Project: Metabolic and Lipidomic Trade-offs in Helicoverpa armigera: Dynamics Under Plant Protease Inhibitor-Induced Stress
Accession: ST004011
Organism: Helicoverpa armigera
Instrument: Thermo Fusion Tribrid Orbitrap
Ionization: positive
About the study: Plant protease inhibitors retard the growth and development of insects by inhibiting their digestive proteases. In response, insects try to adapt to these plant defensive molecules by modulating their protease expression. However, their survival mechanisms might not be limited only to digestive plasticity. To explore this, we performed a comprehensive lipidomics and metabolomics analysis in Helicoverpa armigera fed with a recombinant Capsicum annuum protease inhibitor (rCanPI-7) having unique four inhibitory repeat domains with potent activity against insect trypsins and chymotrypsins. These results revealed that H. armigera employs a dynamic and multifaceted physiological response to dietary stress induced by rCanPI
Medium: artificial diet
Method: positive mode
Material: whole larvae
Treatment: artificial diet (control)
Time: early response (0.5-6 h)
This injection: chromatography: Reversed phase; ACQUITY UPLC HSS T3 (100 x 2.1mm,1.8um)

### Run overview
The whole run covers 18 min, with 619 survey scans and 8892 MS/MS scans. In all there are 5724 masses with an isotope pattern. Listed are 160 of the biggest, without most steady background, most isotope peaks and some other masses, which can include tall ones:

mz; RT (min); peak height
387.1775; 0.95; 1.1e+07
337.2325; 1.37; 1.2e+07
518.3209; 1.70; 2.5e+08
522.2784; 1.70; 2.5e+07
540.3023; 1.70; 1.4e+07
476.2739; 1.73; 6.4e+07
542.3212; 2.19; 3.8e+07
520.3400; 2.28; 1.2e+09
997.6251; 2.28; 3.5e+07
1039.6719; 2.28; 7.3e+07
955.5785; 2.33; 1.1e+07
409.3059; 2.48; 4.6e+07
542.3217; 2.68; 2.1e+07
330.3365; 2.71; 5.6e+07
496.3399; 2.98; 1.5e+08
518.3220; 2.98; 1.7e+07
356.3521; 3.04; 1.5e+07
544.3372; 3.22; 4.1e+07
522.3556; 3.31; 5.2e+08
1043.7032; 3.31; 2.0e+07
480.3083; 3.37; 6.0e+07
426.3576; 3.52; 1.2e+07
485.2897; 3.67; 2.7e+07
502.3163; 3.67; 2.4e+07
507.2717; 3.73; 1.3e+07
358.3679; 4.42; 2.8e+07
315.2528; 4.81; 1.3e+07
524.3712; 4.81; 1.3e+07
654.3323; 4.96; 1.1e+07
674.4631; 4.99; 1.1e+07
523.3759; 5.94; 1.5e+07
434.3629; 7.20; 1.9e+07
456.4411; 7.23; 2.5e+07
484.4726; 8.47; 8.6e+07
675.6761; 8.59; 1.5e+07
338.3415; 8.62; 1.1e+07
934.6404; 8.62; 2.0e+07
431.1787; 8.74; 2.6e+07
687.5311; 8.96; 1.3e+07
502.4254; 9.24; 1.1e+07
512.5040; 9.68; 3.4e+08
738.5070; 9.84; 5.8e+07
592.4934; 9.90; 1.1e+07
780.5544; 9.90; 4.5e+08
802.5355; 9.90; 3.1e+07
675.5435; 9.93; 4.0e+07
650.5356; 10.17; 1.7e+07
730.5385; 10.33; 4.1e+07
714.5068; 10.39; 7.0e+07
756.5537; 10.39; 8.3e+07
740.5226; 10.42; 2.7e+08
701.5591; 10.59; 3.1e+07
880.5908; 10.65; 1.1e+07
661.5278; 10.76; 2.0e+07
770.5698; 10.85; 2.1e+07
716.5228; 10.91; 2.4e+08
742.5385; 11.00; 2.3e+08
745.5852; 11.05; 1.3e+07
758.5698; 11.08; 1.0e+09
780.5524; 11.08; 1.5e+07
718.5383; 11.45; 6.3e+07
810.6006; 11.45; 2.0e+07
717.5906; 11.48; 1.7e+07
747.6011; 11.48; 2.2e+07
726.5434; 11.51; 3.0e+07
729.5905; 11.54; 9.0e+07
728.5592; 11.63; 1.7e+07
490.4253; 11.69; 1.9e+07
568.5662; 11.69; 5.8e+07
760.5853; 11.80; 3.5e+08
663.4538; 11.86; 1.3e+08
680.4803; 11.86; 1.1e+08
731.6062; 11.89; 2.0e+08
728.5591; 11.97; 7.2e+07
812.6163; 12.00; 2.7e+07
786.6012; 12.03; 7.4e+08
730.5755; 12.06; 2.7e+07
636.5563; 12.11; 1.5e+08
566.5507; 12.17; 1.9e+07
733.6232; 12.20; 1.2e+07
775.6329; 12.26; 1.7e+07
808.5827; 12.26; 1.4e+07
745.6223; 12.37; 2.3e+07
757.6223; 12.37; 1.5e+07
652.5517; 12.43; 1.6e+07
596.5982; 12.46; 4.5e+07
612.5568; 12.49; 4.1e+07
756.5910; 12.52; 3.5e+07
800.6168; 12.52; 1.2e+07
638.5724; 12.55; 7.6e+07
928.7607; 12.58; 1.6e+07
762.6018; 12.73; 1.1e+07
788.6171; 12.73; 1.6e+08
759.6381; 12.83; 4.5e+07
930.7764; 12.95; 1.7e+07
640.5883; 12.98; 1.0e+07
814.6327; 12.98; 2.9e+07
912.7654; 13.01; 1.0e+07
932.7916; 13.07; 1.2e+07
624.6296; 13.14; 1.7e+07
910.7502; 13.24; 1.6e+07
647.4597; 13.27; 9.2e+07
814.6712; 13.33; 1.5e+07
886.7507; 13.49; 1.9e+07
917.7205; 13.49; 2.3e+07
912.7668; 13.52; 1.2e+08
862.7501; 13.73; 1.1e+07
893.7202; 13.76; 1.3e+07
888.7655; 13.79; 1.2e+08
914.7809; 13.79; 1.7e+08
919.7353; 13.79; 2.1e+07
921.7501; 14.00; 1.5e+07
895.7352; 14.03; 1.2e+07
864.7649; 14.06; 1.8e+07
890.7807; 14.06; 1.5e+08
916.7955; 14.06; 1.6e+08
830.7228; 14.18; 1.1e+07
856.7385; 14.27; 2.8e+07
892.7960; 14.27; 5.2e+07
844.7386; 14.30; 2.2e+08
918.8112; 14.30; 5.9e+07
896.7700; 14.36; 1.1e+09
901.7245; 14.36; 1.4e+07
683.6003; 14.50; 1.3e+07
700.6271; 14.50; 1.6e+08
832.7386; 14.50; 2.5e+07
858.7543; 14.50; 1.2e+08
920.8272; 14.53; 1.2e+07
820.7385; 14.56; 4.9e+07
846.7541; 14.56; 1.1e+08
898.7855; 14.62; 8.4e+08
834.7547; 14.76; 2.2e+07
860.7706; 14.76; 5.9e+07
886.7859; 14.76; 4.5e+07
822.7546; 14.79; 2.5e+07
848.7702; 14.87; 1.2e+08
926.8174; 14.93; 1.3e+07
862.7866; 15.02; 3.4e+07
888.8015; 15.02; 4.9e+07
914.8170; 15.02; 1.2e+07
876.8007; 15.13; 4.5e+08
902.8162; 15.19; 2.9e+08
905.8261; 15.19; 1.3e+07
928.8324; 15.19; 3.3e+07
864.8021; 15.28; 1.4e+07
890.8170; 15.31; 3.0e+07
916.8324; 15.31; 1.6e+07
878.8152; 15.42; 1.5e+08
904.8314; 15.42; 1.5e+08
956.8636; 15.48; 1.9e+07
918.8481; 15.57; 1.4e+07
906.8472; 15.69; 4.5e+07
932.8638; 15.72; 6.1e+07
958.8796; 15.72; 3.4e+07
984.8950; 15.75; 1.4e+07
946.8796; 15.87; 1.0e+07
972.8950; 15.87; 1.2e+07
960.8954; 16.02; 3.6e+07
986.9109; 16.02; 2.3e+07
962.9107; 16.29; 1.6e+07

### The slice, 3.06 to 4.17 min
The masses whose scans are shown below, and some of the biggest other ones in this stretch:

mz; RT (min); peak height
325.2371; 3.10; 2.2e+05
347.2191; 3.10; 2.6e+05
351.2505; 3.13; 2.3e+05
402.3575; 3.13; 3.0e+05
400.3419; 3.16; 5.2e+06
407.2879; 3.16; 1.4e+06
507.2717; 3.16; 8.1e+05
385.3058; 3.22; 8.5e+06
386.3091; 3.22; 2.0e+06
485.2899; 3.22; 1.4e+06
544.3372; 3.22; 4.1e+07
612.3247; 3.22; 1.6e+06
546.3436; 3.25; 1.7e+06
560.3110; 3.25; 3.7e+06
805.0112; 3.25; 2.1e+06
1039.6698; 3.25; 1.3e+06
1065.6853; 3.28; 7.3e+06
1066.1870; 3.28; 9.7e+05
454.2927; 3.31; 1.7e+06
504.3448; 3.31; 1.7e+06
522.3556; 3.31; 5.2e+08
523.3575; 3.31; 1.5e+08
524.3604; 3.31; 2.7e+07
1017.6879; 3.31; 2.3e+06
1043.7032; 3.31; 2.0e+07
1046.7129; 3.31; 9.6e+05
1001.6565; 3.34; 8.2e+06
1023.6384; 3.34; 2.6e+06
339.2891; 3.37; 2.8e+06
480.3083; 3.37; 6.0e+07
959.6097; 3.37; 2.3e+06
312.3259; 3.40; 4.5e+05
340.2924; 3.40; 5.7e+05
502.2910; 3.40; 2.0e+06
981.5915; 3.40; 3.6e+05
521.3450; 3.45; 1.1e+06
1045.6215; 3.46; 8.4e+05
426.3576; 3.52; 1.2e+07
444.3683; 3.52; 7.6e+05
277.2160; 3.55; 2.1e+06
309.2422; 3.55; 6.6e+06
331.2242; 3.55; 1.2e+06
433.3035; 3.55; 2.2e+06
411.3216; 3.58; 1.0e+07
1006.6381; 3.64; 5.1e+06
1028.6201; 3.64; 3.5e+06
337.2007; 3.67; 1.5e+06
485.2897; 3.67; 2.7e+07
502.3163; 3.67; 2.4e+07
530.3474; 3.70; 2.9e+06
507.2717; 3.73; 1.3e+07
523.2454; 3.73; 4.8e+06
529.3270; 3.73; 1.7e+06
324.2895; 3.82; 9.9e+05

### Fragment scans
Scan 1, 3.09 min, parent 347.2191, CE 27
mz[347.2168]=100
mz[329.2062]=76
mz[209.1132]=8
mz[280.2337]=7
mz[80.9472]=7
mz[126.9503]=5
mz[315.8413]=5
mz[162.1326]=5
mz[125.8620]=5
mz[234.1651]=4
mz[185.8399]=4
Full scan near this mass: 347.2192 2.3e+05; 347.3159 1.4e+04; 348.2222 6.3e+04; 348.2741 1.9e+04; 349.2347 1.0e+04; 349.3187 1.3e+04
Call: Ion C19H32NaO4+, likely [M+Na]+ of C19H32O4; structure open. This ion alone may not settle the call. Estimated probability 0.92.
Peaks:
  347.2168 C19H32NaO4+ (precursor)
  329.2062 C19H30NaO3+ loss of H2O
  209.1132 C10H18NaO3+

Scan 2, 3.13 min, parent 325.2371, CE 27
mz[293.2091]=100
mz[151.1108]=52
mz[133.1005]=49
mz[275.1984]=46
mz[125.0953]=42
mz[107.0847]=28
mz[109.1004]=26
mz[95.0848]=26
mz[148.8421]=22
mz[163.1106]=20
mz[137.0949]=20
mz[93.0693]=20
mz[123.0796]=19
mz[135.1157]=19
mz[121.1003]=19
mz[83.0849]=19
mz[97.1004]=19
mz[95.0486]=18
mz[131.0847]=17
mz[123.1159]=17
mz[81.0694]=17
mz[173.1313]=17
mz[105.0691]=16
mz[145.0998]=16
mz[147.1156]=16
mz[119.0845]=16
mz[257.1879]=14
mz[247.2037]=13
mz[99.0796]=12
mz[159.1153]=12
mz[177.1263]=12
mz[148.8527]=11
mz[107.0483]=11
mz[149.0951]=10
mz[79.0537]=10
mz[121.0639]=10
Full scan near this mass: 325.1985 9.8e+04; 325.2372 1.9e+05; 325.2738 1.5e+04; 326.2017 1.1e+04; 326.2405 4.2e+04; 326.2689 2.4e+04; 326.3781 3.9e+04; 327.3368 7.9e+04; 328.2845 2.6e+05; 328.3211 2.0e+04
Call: Elutes with scan 1, and the two masses fit one molecule, C19H32O4, as [M+Na]+ there and [M+H]+ here. That would make the ion C19H33O4+.
Peaks:
  293.2091 C18H29O3+ loss of CH4O
  275.1984 C18H27O2+
  257.1879 C18H25O+
  247.2037 C17H27O+ loss of C2H6O3
  177.1263 C12H17O+
  173.1313 C13H17+
  163.1106 C11H15O+
  159.1153 C12H15+
  151.1108 C10H15O+
  149.0951 C10H13O+
  147.1156 C11H15+
  145.0998 C11H13+
  137.0949 C9H13O+
  135.1157 C10H15+
  133.1005 C10H13+
  131.0847 C10H11+
  125.0953 C8H13O+
  123.1159 C9H15+
  123.0796 C8H11O+
  121.1003 C9H13+
  121.0639 C8H9O+
  119.0845 C9H11+
  109.1004 C8H13+
  107.0847 C8H11+
  107.0483 C7H7O+
  105.0691 C8H9+
  99.0796 C6H11O+
  97.1004 C7H13+
  95.0848 C7H11+
  95.0486 C6H7O+
  93.0693 C7H9+
  83.0849 C6H11+
  81.0694 C6H9+
  79.0537 C6H7+

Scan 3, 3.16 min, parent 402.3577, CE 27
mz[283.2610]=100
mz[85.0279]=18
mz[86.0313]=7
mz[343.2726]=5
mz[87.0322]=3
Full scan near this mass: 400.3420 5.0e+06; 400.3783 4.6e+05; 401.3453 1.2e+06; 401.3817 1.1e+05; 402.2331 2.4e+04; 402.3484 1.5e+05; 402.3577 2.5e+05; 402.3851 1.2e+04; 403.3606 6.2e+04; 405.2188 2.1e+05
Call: Ion formula probably C23H48NO4+. Estimated probability 0.63.
Peaks:
  283.2610 C18H35O2+
  85.0279 C4H5O2+

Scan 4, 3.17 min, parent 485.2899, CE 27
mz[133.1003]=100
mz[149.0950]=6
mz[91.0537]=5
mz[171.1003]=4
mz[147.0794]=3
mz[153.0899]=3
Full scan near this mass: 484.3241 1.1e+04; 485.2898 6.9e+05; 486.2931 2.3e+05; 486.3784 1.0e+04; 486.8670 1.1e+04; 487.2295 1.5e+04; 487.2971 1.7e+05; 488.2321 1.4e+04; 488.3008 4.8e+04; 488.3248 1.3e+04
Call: C29H40O6, [M+H]+: CCCc1ccc(C2OC(C(O)CO)C3OC(c4ccc(CCC)cc4)OC(CCC)C3O2)cc1 or an isomer (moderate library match).
Peaks:
  153.0899 C9H13O2+
  149.0950 C10H13O+
  147.0794 C10H11O+
  133.1003 C10H13+
  91.0537 C7H7+

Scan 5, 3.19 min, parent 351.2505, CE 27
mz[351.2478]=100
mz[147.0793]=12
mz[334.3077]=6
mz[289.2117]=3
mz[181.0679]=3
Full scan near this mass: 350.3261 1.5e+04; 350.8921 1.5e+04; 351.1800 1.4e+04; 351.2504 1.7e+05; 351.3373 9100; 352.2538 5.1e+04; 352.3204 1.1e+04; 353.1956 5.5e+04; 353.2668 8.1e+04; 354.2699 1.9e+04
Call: Ion formula probably C19H36NaO4+. Estimated probability 0.51.
Peaks:
  351.2478 C19H36NaO4+ (precursor)
  289.2117 C17H30NaO2+ loss of C2H6O2
  147.0793 C10H11O+
Candidates for C19H36O4 [M+Na]+, with the chance of each:
  0.21 2-octanoyloxypropyl octanoate, CCCCCCCC(=O)OCC(C)OC(=O)CCCCCCC
  0.79 not listed

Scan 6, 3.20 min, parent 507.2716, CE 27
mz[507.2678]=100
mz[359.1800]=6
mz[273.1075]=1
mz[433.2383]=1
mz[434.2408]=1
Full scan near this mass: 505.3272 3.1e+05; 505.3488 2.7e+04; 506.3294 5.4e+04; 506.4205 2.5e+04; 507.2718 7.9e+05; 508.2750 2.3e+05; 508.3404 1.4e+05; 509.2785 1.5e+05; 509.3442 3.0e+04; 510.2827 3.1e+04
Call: Elutes with scan 4, and the two masses fit one molecule, C29H40O6, as [M+H]+ there and [M+Na]+ here. The ion is then C29H40NaO6+.
Peaks:
  507.2678 C29H40NaO6+ (precursor)
  359.1800 C19H28NaO5+
  273.1075 C14H18NaO4+
Candidates for C29H40O6 [M+Na]+, with the chance of each:
  0.10 CCCc1ccc(C2OC(C(O)CO)C3OC(c4ccc(CCC)cc4)OC(CCC)C3O2)cc1
  0.90 not listed

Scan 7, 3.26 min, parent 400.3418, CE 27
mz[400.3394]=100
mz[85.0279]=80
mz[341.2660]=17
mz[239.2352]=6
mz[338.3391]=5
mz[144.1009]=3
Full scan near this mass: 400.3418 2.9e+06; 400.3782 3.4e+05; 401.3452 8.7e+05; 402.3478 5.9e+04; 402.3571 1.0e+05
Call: [M+H]+ of CAR 16:0, C23H45NO4 (rule-based lipid annotation).
Peaks:
  400.3394 C23H46NO4+ (precursor)
  341.2660 C20H37O4+ loss of C3H9N
  338.3391 C22H44NO+ loss of CH2O3
  239.2352 C16H31O+
  144.1009 C7H14NO2+
  85.0279 C4H5O2+

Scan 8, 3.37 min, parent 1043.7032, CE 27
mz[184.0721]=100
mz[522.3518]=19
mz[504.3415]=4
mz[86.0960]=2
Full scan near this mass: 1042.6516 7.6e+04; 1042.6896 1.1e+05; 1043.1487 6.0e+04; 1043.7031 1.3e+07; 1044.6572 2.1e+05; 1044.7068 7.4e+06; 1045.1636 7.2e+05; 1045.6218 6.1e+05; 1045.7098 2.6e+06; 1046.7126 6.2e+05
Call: The ion is C52H105N2O14P2+. Estimated probability 0.99. Likely class: Glycerophospholipids.
Peaks:
  184.0721 C5H15NO4P+

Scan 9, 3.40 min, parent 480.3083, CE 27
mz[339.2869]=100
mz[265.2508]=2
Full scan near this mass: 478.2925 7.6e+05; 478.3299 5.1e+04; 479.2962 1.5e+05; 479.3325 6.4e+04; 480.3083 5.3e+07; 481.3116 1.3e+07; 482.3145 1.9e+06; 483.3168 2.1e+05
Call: Lipid: LPE 18:1 (C23H46NO7P, [M+H]+).
Peaks:
  339.2869 C21H39O3+

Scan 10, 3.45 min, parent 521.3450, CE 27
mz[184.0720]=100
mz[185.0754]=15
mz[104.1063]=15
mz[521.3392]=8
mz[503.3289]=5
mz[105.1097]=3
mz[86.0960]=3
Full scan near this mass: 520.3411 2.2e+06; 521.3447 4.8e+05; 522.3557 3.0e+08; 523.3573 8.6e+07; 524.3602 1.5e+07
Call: Tentatively the lipid LPC 18:2 (C26H50NO7P, [M+H]+). What was isolated is the M+1 isotope of that ion. Estimated probability 0.63.

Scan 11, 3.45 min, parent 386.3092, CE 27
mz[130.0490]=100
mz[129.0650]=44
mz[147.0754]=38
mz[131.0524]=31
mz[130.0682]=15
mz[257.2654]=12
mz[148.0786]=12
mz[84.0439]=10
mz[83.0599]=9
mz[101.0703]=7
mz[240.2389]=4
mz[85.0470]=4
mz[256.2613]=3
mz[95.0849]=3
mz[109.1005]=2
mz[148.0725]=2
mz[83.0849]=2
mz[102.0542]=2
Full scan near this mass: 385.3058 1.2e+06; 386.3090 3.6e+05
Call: Likely Gln-C16:0, CCCCCCCCCCCCCCCC(=O)NC(CCC(N)=O)C(=O)O or a close isomer (C21H40N2O4, [M+H]+). Estimated probability 0.84. Likely class: Carboxylic acids and derivatives. What was isolated is the M+1 isotope of that ion.

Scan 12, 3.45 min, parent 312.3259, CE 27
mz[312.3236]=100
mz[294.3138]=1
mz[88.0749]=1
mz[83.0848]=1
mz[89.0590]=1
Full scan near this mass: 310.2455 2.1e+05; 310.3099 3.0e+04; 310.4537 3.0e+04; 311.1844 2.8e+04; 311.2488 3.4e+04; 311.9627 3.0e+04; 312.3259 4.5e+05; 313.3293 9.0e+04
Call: The ion is C20H42NO+. Estimated probability 0.99.
Peaks:
  312.3236 C20H42NO+ (precursor)
  294.3138 C20H40N+ loss of H2O
  88.0749 C4H10NO+
  83.0848 C6H11+

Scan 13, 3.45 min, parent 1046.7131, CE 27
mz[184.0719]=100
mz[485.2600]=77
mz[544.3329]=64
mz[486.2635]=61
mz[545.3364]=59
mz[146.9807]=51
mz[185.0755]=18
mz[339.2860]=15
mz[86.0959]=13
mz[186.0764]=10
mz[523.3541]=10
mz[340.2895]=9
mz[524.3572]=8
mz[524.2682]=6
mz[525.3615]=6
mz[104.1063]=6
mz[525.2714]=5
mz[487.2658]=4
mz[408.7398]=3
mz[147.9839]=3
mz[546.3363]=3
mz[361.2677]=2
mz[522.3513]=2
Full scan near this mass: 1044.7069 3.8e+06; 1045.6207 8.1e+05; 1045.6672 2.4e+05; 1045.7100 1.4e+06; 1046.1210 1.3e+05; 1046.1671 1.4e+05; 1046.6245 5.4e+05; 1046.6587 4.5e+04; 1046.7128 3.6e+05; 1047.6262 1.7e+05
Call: Small ions: 104.1063 C5H14NO+, 86.0959 C5H12N+. The spectrum may be mixed.

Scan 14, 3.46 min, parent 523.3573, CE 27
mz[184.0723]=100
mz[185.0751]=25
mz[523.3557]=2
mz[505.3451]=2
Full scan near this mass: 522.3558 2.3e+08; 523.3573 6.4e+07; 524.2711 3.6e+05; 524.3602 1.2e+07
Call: The ion is C26H53NO7P+. Estimated probability 0.98. Likely class: Glycerophospholipids. What was isolated is the M+1 isotope of that ion.

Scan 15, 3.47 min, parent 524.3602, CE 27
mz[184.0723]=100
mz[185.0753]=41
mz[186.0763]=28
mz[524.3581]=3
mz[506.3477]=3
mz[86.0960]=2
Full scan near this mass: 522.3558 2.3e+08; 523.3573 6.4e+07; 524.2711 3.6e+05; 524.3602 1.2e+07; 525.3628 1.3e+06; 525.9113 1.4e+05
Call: Ion formula probably C26H53NO7P+. Estimated probability 0.88. Likely class: Glycerophospholipids. What was isolated is the M+2 isotope of that ion.

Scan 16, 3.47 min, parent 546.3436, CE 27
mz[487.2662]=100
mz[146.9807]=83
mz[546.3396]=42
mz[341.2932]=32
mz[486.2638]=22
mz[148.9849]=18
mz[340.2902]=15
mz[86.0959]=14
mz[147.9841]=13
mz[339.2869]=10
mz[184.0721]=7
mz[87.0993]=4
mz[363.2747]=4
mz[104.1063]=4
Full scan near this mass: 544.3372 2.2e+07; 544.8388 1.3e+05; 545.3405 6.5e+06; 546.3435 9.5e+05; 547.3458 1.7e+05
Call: Ion formula probably C26H52NNaO7P+. What was isolated is the M+2 isotope of that ion.

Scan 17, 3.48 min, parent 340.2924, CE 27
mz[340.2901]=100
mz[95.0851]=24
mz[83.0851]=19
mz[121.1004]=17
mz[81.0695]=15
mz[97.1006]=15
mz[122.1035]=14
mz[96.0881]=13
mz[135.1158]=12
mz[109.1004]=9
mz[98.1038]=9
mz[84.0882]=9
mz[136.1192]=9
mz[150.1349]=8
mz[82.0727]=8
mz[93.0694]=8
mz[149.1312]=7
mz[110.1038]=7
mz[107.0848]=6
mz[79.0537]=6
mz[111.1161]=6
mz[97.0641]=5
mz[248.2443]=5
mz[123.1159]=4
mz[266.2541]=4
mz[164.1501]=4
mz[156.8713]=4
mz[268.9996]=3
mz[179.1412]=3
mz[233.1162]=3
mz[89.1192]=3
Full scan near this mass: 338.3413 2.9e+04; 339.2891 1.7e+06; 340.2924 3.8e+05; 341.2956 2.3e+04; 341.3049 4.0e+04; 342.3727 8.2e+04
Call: Lipid MG 18:1 (C21H40O4, [M+H-H2O]+); chains and positions are not fixed. What was isolated is the M+1 isotope of that ion. Estimated probability 0.91.

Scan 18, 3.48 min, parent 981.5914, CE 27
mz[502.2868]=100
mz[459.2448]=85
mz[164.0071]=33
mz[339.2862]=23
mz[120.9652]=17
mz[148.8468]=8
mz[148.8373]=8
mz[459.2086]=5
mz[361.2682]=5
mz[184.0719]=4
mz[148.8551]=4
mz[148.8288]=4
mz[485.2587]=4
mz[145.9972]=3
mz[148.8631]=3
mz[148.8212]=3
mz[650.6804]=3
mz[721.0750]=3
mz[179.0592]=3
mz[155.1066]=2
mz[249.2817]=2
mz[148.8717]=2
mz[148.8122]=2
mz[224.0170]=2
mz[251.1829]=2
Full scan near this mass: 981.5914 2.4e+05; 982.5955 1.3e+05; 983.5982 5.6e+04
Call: Comes out with scan 9, and the two masses fit one molecule, C23H46NO7P, as [M+H]+ there and [2M+Na]+ here. Likely the lipid LPE 18:1 (C23H46NO7P, [2M+Na]+). This ion alone may not settle the call. Estimated probability 0.82.
Peaks:
  502.2868 C23H46NNaO7P+
  164.0071 C2H8NNaO4P+

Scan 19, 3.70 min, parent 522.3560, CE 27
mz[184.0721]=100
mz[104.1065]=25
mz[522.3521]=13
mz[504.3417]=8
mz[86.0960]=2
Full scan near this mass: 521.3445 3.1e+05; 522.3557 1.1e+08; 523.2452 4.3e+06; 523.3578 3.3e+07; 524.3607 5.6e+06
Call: Fragments are those of a lysophosphatidylcholine. Mass fits LPC 18:1, C26H52NO7P, as [M+H]+.
Peaks:
  522.3521 C26H53NO7P+ (precursor)
  504.3417 C26H51NO6P+ loss of H2O
  184.0721 C5H15NO4P+
  104.1065 C5H14NO+

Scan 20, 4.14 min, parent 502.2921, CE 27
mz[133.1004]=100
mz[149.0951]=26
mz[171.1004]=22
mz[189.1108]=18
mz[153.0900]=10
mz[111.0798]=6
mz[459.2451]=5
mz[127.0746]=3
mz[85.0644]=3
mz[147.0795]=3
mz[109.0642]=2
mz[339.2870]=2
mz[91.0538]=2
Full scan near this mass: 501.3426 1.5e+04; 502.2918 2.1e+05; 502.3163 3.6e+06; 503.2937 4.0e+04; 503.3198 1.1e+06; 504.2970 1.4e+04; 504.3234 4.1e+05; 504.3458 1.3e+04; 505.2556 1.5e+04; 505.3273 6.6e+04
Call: This mass peaks at the same time as that of scan 9, and the two masses fit one molecule, C23H46NO7P, as [M+H]+ there and [M+Na]+ here. The ion is then C23H46NNaO7P+.
Peaks:
  459.2451 C21H41NaO7P+ loss of C2H5N
  189.1108 C9H17O4+
  171.1004 C9H15O3+
  153.0900 C9H13O2+
  149.0951 C10H13O+
  133.1004 C10H13+
  111.0798 C7H11O+

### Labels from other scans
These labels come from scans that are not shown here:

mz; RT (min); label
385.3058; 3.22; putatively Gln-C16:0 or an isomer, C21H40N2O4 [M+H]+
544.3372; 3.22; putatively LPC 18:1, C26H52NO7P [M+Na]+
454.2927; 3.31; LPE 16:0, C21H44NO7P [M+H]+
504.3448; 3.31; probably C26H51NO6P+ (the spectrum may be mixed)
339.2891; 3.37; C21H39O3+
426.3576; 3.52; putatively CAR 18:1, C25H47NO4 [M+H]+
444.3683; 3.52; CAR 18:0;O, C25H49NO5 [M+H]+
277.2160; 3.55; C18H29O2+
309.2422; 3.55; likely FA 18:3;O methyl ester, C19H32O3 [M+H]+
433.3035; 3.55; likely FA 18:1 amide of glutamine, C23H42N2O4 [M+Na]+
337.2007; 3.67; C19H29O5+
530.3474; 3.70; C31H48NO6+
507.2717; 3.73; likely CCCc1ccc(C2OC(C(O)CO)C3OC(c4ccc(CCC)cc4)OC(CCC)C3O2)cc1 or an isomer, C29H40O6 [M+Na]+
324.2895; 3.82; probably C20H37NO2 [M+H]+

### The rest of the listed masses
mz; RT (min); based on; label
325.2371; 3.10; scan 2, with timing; probably [M+H]+ of the molecule that gives 347.2191 (C19H32O4)
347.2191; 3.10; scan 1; probably C19H32O4 [M+Na]+
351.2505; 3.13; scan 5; tentatively C19H36NaO4+
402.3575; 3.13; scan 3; tentatively C23H48NO4+
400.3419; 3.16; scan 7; CAR 16:0, C23H45NO4 [M+H]+
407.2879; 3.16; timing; probably [M+Na]+ of the molecule that gives 385.3058 (putatively Gln-C16:0 or an isomer)
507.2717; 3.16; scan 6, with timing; probably [M+Na]+ of the molecule that gives 485.2899 (C29H40O6)
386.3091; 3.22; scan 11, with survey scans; probably an isotope peak of 385.3058
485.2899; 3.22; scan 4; tentatively CCCc1ccc(C2OC(C(O)CO)C3OC(c4ccc(CCC)cc4)OC(CCC)C3O2)cc1 or an isomer, C29H40O6 [M+H]+
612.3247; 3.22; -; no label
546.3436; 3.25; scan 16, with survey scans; probably an isotope peak of 544.3372
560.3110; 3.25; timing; probably [M+K]+ of the molecule that gives 522.3556 (LPC 18:1)
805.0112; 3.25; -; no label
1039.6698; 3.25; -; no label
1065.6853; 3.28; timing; probably [2M+Na]+ of the molecule that gives 522.3556 (LPC 18:1)
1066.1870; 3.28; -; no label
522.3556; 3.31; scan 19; LPC 18:1, C26H52NO7P [M+H]+
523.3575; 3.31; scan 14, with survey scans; probably an isotope peak of 522.3556
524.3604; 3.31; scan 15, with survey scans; probably an isotope peak of 522.3556
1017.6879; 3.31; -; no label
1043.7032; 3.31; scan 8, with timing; probably [2M+H]+ of the molecule that gives 522.3556 (LPC 18:1)
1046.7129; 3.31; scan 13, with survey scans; probably an isotope peak of 1043.7032
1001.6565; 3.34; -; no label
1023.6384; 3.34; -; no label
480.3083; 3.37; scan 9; LPE 18:1, C23H46NO7P [M+H]+
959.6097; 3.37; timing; probably [2M+H]+ of the molecule that gives 480.3083 (LPE 18:1)
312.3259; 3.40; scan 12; C20H42NO+
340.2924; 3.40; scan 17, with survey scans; probably an isotope peak of 339.2891
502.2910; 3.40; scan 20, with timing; probably [M+Na]+ of the molecule that gives 480.3083 (LPE 18:1)
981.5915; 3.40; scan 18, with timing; probably [2M+Na]+ of the molecule that gives 480.3083 (LPE 18:1)
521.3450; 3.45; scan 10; perhaps an isotope peak of C26H51NO7P+
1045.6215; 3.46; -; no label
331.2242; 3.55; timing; probably [M+Na]+ of the molecule that gives 309.2422 (likely FA 18:3;O methyl ester)
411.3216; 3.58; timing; probably [M+H]+ of the molecule that gives 433.3035 (likely FA 18:1 amide of glutamine)
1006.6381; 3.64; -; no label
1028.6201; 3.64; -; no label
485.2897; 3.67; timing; probably [M+H]+ of the molecule that gives 507.2717 (C29H40O6)
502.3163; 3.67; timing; probably [M+NH4]+ of the molecule that gives 507.2717 (C29H40O6)
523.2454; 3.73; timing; probably [M+K]+ of the molecule that gives 507.2717 (C29H40O6)
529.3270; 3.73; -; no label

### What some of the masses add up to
- At 3.10 min, 2 masses probably come from one molecule, C19H32O4: 347.2191 [M+Na]+ and 325.2371 [M+H]+.
- At 3.22 min, 2 masses probably come from one molecule, putatively Gln-C16:0 or an isomer (C21H40N2O4): 385.3058 [M+H]+ and 407.2879 [M+Na]+.
- At 3.22 min, 2 masses probably come from one molecule, tentatively CCCc1ccc(C2OC(C(O)CO)C3OC(c4ccc(CCC)cc4)OC(CCC)C3O2)cc1 or an isomer (C29H40O6): 485.2899 [M+H]+ and 507.2717 [M+Na]+.
- At 3.31 min, 4 masses probably come from one molecule, LPC 18:1 (C26H52NO7P): 522.3556 [M+H]+, 560.3110 [M+K]+, 1043.7032 [2M+H]+ and 1065.6853 [2M+Na]+.
- At 3.37 min, 4 masses probably come from one molecule, LPE 18:1 (C23H46NO7P): 480.3083 [M+H]+, 502.2910 [M+Na]+, 959.6097 [2M+H]+ and 981.5915 [2M+Na]+.
- At 3.55 min, 2 masses probably come from one molecule, likely FA 18:3;O methyl ester (C19H32O3): 309.2422 [M+H]+ and 331.2242 [M+Na]+.
- At 3.55 min, 2 masses probably come from one molecule, likely FA 18:1 amide of glutamine (C23H42N2O4): 433.3035 [M+Na]+ and 411.3216 [M+H]+.
- At 3.73 min, 4 masses probably come from one molecule, likely CCCc1ccc(C2OC(C(O)CO)C3OC(c4ccc(CCC)cc4)OC(CCC)C3O2)cc1 or an isomer (C29H40O6): 507.2717 [M+Na]+, 485.2897 [M+H]+, 502.3163 [M+NH4]+ and 523.2454 [M+K]+.